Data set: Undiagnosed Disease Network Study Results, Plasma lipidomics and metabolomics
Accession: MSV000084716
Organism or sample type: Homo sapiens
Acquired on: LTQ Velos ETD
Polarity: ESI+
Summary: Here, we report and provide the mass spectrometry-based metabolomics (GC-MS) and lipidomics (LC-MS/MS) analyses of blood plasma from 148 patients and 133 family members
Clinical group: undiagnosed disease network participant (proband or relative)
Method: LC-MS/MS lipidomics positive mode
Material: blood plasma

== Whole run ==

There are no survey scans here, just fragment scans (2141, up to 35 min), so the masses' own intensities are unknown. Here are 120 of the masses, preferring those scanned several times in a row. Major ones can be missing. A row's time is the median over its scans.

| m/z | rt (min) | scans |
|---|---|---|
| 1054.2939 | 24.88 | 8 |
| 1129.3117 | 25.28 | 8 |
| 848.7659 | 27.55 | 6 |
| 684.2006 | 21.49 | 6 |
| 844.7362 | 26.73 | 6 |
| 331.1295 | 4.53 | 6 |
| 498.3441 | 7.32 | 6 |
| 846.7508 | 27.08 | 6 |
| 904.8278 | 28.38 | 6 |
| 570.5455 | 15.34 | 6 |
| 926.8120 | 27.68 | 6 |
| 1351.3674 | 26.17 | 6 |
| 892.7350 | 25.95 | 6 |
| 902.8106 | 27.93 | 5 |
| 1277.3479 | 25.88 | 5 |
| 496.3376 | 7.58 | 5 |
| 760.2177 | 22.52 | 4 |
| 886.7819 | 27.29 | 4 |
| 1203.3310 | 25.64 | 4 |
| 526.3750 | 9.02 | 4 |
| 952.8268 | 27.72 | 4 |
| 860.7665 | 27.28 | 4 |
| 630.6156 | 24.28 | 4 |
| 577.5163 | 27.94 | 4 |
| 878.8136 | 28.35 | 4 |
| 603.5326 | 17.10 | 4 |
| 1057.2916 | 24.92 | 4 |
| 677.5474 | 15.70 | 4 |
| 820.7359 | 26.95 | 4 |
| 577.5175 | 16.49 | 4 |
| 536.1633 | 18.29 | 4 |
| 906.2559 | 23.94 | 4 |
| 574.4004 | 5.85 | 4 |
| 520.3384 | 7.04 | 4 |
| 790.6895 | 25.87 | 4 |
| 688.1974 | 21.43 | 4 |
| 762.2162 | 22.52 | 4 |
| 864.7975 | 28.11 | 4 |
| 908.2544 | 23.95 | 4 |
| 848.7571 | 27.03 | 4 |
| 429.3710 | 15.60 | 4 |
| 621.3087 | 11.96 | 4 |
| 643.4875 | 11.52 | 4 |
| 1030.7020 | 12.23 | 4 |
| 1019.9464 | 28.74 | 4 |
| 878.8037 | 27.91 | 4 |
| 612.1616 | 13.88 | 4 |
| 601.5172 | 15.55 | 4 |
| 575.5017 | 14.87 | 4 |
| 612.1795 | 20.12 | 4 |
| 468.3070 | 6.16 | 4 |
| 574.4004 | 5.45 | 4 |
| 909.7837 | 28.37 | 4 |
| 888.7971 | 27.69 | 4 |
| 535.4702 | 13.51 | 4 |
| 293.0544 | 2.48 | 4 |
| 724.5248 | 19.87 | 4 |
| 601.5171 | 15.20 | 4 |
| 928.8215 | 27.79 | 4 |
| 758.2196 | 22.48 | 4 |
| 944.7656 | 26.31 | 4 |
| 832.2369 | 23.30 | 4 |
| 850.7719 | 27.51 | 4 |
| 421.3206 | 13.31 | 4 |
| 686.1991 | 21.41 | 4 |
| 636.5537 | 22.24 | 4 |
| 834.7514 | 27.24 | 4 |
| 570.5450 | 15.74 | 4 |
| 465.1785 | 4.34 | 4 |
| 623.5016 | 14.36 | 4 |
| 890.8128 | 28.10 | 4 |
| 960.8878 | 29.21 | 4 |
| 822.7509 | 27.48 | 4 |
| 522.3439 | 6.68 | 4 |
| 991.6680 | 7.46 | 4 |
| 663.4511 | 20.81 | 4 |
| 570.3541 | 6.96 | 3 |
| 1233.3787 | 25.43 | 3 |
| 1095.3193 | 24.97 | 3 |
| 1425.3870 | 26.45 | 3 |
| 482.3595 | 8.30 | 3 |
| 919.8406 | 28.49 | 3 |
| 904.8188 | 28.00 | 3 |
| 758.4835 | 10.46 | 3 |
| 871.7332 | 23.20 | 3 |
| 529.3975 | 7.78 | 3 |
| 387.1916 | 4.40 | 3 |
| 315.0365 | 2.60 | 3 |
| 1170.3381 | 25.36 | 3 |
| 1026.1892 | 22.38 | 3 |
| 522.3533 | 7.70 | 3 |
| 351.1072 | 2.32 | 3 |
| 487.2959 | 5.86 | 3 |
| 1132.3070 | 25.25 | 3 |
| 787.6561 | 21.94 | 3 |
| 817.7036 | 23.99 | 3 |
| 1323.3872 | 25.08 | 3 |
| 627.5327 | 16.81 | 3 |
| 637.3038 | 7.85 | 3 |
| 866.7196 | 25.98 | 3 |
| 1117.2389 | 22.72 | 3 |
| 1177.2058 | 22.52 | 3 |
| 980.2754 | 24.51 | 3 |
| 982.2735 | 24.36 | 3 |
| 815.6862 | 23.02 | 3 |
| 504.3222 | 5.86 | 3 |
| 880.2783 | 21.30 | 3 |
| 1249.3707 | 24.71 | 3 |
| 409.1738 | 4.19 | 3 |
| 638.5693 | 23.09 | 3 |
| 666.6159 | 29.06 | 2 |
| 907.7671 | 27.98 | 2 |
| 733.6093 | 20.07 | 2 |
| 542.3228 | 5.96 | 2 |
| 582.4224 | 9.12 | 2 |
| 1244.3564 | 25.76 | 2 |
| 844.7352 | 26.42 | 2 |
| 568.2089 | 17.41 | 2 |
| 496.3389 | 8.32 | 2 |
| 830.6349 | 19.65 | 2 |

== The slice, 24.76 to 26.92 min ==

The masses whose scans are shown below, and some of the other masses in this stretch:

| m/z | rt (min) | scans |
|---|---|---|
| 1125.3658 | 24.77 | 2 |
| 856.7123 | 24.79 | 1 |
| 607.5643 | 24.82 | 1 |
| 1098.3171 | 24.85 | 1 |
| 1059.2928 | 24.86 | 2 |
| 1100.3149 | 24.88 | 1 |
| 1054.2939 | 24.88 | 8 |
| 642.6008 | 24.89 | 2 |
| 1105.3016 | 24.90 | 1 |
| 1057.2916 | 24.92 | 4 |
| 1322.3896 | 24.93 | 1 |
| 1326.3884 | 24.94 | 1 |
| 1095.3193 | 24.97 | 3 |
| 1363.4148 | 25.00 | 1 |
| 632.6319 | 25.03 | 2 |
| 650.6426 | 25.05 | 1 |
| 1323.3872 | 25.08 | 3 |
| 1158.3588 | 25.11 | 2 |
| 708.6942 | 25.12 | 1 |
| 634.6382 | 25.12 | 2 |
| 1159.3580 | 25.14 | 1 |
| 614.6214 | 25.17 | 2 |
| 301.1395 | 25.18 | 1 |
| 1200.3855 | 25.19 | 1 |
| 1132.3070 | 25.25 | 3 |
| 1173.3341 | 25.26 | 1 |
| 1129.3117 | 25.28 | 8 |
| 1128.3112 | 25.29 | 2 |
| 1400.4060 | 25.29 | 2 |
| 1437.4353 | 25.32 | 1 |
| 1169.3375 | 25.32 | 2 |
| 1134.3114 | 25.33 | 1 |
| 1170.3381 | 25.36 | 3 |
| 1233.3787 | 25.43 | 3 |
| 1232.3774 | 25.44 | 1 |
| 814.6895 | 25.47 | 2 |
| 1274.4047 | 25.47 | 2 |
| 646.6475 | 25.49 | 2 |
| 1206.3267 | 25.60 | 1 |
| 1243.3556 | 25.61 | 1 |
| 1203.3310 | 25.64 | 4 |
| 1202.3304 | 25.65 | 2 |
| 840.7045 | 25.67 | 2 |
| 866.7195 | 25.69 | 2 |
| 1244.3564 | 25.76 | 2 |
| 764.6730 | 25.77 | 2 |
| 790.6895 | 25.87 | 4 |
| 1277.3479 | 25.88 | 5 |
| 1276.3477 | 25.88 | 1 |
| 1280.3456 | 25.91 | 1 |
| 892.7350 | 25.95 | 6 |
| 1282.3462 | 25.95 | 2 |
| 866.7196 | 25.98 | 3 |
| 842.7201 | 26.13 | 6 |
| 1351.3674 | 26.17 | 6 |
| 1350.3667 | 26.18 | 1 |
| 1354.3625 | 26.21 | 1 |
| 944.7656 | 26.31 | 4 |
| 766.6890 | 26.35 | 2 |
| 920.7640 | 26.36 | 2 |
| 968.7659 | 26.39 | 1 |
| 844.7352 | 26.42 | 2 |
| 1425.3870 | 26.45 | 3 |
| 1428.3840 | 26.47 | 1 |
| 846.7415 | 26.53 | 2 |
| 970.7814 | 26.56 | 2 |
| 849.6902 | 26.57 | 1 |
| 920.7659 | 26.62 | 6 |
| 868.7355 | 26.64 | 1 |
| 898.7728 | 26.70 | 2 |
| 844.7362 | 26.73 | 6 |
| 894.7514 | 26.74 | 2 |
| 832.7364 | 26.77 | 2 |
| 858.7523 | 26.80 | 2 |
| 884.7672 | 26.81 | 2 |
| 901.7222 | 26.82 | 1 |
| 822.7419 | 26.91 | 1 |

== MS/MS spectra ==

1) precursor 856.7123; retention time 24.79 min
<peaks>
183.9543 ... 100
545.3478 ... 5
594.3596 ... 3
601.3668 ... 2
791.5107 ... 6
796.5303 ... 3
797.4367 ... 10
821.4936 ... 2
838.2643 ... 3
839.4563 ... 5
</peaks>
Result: Best ion formula, uncertain: C50H99NO7P+. This scan alone may not settle the call.

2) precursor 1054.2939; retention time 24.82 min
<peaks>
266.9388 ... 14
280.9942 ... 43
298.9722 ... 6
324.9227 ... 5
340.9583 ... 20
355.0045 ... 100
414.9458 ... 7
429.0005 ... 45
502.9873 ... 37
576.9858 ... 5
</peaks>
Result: Reads as siloxane background ion. This scan alone may not settle the call. Confidence 0.93.

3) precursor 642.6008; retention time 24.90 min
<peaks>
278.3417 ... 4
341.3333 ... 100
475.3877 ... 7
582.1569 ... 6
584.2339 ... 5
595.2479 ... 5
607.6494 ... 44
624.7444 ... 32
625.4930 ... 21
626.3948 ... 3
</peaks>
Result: Best ion formula, uncertain: C39H80NO5+.

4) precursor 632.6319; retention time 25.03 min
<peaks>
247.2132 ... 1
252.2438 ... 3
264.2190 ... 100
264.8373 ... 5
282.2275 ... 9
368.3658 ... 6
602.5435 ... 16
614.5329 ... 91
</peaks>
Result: Ion formula C42H82NO2+; adduct and structure open. This scan alone may not settle the call. Much of the strong signal is not assigned to this ion.

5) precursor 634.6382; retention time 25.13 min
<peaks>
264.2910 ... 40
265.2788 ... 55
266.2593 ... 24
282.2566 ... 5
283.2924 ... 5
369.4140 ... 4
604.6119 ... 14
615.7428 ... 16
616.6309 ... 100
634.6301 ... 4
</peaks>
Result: Ion formula C42H82NO2+; adduct and structure open. The selected precursor is its M+2 isotope peak.

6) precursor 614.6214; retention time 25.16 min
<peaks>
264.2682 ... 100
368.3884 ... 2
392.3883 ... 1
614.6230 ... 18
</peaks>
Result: A weak lead: Cer 42:1;O2, C42H83NO3, [M+H-2H2O]+. Confidence 0.59.
Peaks:
  264.2682 = C18H34N+
  614.6230 = C42H80NO+ precursor

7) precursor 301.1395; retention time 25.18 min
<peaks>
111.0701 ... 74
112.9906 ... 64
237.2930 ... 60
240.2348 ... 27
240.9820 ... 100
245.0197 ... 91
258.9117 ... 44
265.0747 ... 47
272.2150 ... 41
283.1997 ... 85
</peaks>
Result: Best ion formula, uncertain: C16H22NaO4+. This scan alone may not settle the call.

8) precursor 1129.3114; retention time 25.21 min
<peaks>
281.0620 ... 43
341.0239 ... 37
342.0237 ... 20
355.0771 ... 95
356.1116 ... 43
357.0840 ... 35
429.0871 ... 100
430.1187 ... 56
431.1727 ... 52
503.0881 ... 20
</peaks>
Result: Reads as siloxane background ion. This scan alone may not settle the call. Confidence 0.93.

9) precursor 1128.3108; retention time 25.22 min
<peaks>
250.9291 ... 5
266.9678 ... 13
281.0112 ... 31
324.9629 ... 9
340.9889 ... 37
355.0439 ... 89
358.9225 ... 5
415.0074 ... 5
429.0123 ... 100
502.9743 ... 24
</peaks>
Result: Reads as siloxane background ion. This scan alone may not settle the call. Confidence 0.93.

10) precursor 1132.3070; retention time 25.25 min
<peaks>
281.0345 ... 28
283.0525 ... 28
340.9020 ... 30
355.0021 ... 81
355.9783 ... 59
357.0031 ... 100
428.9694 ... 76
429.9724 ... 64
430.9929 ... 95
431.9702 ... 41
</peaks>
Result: Reads as siloxane background ion. This scan alone may not settle the call. Confidence 0.93.

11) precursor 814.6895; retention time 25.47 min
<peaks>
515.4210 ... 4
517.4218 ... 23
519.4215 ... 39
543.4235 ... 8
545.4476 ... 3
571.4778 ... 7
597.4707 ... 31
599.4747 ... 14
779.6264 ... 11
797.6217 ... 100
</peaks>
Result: Best ion formula, uncertain: C51H92NO6+. This scan alone may not settle the call. Much of the strong signal is not assigned to this ion.

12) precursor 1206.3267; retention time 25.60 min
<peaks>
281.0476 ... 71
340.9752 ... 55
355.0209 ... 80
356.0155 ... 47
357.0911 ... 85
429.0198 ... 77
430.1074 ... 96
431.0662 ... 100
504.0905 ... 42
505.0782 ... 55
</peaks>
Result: Reads as siloxane background ion. This scan alone may not settle the call. Confidence 0.93.

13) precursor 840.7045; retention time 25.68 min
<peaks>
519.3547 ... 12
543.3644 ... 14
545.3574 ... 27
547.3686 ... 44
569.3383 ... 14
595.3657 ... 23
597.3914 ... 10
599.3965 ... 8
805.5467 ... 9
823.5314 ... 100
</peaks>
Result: Ion formula C53H94NO6+; adduct and structure open. This scan alone may not settle the call. Much of the strong signal is not assigned to this ion.

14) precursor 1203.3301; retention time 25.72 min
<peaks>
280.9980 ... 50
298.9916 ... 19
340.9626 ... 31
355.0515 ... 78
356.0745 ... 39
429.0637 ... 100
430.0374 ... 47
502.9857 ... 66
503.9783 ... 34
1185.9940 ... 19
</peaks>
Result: Reads as siloxane background ion. This scan alone may not settle the call. Confidence 0.93.

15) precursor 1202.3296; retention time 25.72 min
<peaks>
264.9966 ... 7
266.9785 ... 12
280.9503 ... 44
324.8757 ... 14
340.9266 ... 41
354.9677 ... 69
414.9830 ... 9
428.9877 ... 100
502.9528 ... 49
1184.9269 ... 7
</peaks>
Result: Reads as siloxane background ion. This scan alone may not settle the call. Confidence 0.93.

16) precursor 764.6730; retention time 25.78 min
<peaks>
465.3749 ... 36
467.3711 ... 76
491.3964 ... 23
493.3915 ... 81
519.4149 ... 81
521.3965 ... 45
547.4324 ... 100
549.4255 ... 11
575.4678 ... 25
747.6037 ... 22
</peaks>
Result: Best ion formula, uncertain: C47H90NO6+. Much of the strong signal is not assigned to this ion.

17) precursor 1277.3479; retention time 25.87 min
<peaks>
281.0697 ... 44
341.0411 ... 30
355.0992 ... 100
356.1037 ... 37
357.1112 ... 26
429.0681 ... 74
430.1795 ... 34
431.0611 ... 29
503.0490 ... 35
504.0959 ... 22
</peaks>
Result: Reads as siloxane background ion. This scan alone may not settle the call. Confidence 0.93.

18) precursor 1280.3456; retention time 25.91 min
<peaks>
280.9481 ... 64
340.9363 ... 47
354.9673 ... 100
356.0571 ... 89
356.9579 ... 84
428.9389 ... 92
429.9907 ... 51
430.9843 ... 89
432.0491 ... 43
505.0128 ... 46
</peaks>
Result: Reads as siloxane background ion. This scan alone may not settle the call. Confidence 0.93.

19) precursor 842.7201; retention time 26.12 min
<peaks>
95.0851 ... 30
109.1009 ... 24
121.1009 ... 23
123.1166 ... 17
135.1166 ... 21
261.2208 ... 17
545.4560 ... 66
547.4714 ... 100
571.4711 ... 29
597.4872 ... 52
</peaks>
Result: Level 3: TG 50:5 | C53H92O6 | [M+NH4]+.
Peaks:
  95.0851 = C7H11+
  109.1009 = C8H13+
  121.1009 = C9H13+
  123.1166 = C9H15+
  135.1166 = C10H15+
  261.2208 = C18H29O+
  545.4560 = C35H61O4+
  547.4714 = C35H63O4+
  571.4711 = C37H63O4+
  597.4872 = C39H65O4+

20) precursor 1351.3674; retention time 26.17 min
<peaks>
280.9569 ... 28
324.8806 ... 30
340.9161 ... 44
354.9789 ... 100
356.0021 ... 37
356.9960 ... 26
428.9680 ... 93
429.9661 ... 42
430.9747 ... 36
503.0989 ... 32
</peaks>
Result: Reads as siloxane background ion. This scan alone may not settle the call. Confidence 0.93.

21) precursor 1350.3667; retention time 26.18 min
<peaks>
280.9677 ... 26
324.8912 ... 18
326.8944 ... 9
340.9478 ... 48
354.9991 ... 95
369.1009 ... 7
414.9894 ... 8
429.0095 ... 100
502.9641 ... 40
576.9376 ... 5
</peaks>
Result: Reads as siloxane background ion. This scan alone may not settle the call. Confidence 0.93.

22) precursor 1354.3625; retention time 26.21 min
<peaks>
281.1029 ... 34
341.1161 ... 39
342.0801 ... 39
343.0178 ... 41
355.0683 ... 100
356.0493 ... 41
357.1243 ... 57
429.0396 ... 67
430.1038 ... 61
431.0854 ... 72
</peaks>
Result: Reads as siloxane background ion. This scan alone may not settle the call. Confidence 0.93.

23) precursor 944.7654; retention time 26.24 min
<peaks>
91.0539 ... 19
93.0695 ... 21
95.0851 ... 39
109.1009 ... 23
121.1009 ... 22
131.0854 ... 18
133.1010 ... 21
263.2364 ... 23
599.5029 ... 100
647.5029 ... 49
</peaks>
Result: [M+NH4]+ of TG 58:10, C61H98O6 (rule-based lipid annotation).
Peaks:
  91.0539 = C7H7+
  93.0695 = C7H9+
  95.0851 = C7H11+
  109.1009 = C8H13+
  121.1009 = C9H13+
  131.0854 = C10H11+
  133.1010 = C10H13+
  263.2364 = C18H31O+
  599.5029 = C39H67O4+
  647.5029 = C43H67O4+

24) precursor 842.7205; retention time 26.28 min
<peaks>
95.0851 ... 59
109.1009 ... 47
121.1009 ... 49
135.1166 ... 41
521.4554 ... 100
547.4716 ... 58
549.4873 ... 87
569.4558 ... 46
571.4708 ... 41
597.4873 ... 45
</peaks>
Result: triacylglycerol; TG 50:5; C53H92O6; [M+NH4]+.
Peaks:
  95.0851 = C7H11+
  109.1009 = C8H13+
  121.1009 = C9H13+
  135.1166 = C10H15+
  521.4554 = C33H61O4+
  547.4716 = C35H63O4+
  549.4873 = C35H65O4+
  569.4558 = C37H61O4+
  571.4708 = C37H63O4+
  597.4873 = C39H65O4+

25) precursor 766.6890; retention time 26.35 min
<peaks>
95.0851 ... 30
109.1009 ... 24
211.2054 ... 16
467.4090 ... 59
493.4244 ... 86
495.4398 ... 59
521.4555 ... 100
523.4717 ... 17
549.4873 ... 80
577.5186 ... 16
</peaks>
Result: Lipid: TG 44:1 (C47H88O6, [M+NH4]+).
Peaks:
  95.0851 = C7H11+
  109.1009 = C8H13+
  211.2054 = C14H27O+
  467.4090 = C29H55O4+
  493.4244 = C31H57O4+
  495.4398 = C31H59O4+
  521.4555 = C33H61O4+
  523.4717 = C33H63O4+
  549.4873 = C35H65O4+
  577.5186 = C37H69O4+

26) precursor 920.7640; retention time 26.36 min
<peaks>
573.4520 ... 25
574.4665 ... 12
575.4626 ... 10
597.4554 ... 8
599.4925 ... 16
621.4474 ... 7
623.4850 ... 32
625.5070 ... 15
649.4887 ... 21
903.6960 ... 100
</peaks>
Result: Best ion formula, uncertain: C59H102NO6+.

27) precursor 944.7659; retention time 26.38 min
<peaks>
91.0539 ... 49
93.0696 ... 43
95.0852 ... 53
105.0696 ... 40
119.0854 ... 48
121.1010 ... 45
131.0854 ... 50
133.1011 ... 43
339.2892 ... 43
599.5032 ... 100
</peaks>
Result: Lipid: TG 58:10 (C61H98O6, [M+NH4]+).
Peaks:
  91.0539 = C7H7+
  93.0696 = C7H9+
  95.0852 = C7H11+
  105.0696 = C8H9+
  119.0854 = C9H11+
  121.1010 = C9H13+
  131.0854 = C10H11+
  133.1011 = C10H13+
  339.2892 = C21H39O3+
  599.5032 = C39H67O4+

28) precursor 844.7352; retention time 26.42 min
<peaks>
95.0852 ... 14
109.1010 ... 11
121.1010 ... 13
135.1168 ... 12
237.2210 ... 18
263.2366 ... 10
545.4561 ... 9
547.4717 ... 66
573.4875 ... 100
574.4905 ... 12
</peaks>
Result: Lipid: TG 50:4 (C53H94O6, [M+NH4]+).
Peaks:
  95.0852 = C7H11+
  109.1010 = C8H13+
  121.1010 = C9H13+
  135.1168 = C10H15+
  237.2210 = C16H29O+
  263.2366 = C18H31O+
  545.4561 = C35H61O4+
  547.4717 = C35H63O4+
  573.4875 = C37H65O4+

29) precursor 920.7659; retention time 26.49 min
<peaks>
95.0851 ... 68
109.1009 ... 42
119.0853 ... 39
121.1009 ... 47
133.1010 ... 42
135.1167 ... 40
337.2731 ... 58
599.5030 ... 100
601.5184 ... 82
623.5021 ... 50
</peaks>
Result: Lipid: TG 56:8 (C59H98O6, [M+NH4]+).
Peaks:
  95.0851 = C7H11+
  109.1009 = C8H13+
  119.0853 = C9H11+
  121.1009 = C9H13+
  133.1010 = C10H13+
  135.1167 = C10H15+
  337.2731 = C21H37O3+
  599.5030 = C39H67O4+
  601.5184 = C39H69O4+
  623.5021 = C41H67O4+

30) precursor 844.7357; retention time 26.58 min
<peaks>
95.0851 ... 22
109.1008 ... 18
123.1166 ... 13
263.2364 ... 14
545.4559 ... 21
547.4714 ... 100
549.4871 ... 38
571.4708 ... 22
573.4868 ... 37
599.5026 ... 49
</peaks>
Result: [M+NH4]+ of TG 50:4, C53H94O6 (rule-based lipid annotation).
Peaks:
  95.0851 = C7H11+
  109.1008 = C8H13+
  123.1166 = C9H15+
  263.2364 = C18H31O+
  545.4559 = C35H61O4+
  547.4714 = C35H63O4+
  549.4871 = C35H65O4+
  571.4708 = C37H63O4+
  573.4868 = C37H65O4+
  599.5026 = C39H67O4+

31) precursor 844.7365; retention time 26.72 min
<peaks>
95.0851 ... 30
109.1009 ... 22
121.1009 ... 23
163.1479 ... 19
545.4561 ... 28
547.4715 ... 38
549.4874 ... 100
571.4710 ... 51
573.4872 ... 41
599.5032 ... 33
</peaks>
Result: [M+NH4]+ of TG 50:4, C53H94O6 (rule-based lipid annotation). Sum composition; the individual chains are not resolved.
Peaks:
  95.0851 = C7H11+
  109.1009 = C8H13+
  121.1009 = C9H13+
  163.1479 = C12H19+
  545.4561 = C35H61O4+
  547.4715 = C35H63O4+
  549.4874 = C35H65O4+
  571.4710 = C37H63O4+
  573.4872 = C37H65O4+
  599.5032 = C39H67O4+

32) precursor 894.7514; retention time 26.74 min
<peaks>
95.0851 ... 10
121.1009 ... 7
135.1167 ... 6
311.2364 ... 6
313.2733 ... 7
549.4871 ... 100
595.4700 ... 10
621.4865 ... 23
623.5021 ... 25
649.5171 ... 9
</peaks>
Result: [M+NH4]+ of TG 54:7, C57H96O6 (rule-based lipid annotation). Only the total of carbons and double bonds is known.
Peaks:
  95.0851 = C7H11+
  121.1009 = C9H13+
  135.1167 = C10H15+
  311.2364 = C22H31O+
  313.2733 = C19H37O3+
  549.4871 = C35H65O4+
  595.4700 = C39H63O4+
  621.4865 = C41H65O4+
  623.5021 = C41H67O4+
  649.5171 = C43H69O4+

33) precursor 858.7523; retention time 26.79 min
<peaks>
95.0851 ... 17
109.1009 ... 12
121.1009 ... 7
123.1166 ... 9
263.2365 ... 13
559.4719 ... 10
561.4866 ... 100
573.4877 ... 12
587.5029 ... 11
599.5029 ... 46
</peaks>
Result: Level 3: TG 51:4 | C54H96O6 | [M+NH4]+.
Peaks:
  95.0851 = C7H11+
  109.1009 = C8H13+
  121.1009 = C9H13+
  123.1166 = C9H15+
  263.2365 = C18H31O+
  559.4719 = C36H63O4+
  561.4866 = C36H65O4+
  573.4877 = C37H65O4+
  587.5029 = C38H67O4+
  599.5029 = C39H67O4+

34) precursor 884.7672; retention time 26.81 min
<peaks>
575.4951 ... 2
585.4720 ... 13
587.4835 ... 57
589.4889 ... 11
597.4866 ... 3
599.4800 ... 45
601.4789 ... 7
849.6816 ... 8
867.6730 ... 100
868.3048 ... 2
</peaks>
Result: Best ion formula, uncertain: C56H102NO6+. This scan alone may not settle the call. Much of the strong signal is not assigned to this ion.

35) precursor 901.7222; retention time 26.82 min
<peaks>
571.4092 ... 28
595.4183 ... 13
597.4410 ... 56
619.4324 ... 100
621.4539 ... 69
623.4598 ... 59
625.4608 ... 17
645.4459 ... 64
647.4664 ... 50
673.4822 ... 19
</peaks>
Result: Best ion formula, uncertain: C57H98NaO6+. Confidence 0.66.
Peaks:
  571.4092 = C37H56NaO3+
  619.4324 = C38H60NaO5+
  645.4459 = C40H62NaO5+
  647.4664 = C40H64NaO5+
  673.4822 = C42H66NaO5+

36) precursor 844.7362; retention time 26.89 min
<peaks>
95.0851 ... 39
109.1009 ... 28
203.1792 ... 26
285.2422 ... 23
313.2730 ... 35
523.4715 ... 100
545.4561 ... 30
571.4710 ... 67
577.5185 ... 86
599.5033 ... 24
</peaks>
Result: triacylglycerol; TG 50:4; C53H94O6; [M+NH4]+.
Peaks:
  95.0851 = C7H11+
  109.1009 = C8H13+
  203.1792 = C15H23+
  285.2422 = C17H33O3+
  313.2730 = C19H37O3+
  523.4715 = C33H63O4+
  545.4561 = C35H61O4+
  571.4710 = C37H63O4+
  577.5185 = C37H69O4+
  599.5033 = C39H67O4+

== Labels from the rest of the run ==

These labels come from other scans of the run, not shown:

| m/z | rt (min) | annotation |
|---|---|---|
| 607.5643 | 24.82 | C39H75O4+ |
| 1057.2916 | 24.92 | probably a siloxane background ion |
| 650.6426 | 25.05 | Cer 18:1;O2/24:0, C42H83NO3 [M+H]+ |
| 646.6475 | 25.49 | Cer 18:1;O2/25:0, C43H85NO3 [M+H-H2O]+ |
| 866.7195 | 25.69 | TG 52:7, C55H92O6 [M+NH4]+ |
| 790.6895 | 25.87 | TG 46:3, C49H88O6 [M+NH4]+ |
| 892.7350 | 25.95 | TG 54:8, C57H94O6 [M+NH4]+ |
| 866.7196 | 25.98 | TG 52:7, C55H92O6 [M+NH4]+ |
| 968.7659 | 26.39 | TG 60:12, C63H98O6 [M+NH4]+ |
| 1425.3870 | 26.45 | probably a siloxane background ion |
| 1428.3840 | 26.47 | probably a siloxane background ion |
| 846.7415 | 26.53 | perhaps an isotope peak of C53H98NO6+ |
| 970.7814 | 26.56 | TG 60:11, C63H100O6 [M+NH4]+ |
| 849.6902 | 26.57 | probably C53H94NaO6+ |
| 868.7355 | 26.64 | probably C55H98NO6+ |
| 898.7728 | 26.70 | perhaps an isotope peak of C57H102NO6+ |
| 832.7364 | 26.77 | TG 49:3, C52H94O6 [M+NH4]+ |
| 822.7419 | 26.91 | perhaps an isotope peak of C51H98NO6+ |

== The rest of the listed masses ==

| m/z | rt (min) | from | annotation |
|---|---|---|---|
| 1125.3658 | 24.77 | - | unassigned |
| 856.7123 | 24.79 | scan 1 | tentatively C50H99NO7P+ |
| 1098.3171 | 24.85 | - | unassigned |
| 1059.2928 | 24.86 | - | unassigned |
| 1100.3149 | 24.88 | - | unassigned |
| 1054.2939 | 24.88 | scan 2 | probably a siloxane background ion |
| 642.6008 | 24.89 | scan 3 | tentatively C39H80NO5+ |
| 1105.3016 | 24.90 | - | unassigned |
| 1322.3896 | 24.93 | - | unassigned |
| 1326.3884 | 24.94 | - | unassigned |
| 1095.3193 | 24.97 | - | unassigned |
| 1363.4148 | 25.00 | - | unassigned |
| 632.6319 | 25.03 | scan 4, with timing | probably [M+H-H2O]+ of the molecule that gives 650.6426 (Cer 18:1;O2/24:0) |
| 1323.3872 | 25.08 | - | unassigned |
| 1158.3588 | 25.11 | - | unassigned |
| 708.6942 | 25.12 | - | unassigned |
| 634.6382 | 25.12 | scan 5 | perhaps an isotope peak of C42H82NO2+ |
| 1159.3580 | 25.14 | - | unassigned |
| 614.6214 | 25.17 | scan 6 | tentatively Cer 42:1;O2, C42H83NO3 [M+H-2H2O]+ |
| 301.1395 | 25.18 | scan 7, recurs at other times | tentatively C16H22NaO4+ (perhaps background, or a peak's tail) |
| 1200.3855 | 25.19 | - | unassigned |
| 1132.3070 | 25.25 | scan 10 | probably a siloxane background ion |
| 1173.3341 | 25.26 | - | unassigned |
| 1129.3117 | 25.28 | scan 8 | probably a siloxane background ion |
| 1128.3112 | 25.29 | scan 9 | probably a siloxane background ion |
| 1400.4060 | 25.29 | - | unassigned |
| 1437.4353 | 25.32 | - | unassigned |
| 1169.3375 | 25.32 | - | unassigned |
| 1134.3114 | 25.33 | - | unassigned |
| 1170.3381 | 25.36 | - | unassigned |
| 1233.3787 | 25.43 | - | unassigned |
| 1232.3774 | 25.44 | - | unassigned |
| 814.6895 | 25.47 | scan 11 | tentatively C51H92NO6+ (the spectrum may be mixed) |
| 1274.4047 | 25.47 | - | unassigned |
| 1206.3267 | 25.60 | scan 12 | probably a siloxane background ion |
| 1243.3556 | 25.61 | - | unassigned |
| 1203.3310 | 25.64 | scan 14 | probably a siloxane background ion |
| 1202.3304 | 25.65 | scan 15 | probably a siloxane background ion |
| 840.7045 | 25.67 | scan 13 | probably C53H94NO6+ (the spectrum may be mixed) |
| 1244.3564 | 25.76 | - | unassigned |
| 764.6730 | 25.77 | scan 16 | tentatively C47H90NO6+ (the spectrum may be mixed) |
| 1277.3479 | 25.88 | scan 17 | probably a siloxane background ion |
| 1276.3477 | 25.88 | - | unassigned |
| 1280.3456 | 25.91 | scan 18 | probably a siloxane background ion |
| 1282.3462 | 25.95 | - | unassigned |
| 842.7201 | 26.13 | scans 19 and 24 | TG 50:5, C53H92O6 [M+NH4]+ |
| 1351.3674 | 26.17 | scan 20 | probably a siloxane background ion |
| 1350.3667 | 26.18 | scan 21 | probably a siloxane background ion |
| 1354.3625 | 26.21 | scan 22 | probably a siloxane background ion |
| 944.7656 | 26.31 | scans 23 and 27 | TG 58:10, C61H98O6 [M+NH4]+ |
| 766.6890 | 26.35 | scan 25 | TG 44:1, C47H88O6 [M+NH4]+ |
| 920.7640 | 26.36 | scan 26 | tentatively C59H102NO6+ |
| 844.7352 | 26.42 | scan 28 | TG 50:4, C53H94O6 [M+NH4]+ |
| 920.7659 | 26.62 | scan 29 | TG 56:8, C59H98O6 [M+NH4]+ |
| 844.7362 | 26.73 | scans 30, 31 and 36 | TG 50:4, C53H94O6 [M+NH4]+ |
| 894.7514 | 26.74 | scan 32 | TG 54:7, C57H96O6 [M+NH4]+ |
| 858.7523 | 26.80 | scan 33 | TG 51:4, C54H96O6 [M+NH4]+ |
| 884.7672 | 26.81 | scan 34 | tentatively C56H102NO6+ (the spectrum may be mixed) |
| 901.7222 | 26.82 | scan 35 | tentatively C57H98NaO6+ |

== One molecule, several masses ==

- At 25.05 min, 2 masses probably come from one molecule, Cer 18:1;O2/24:0 (C42H83NO3): 650.6426 [M+H]+ and 632.6319 [M+H-H2O]+.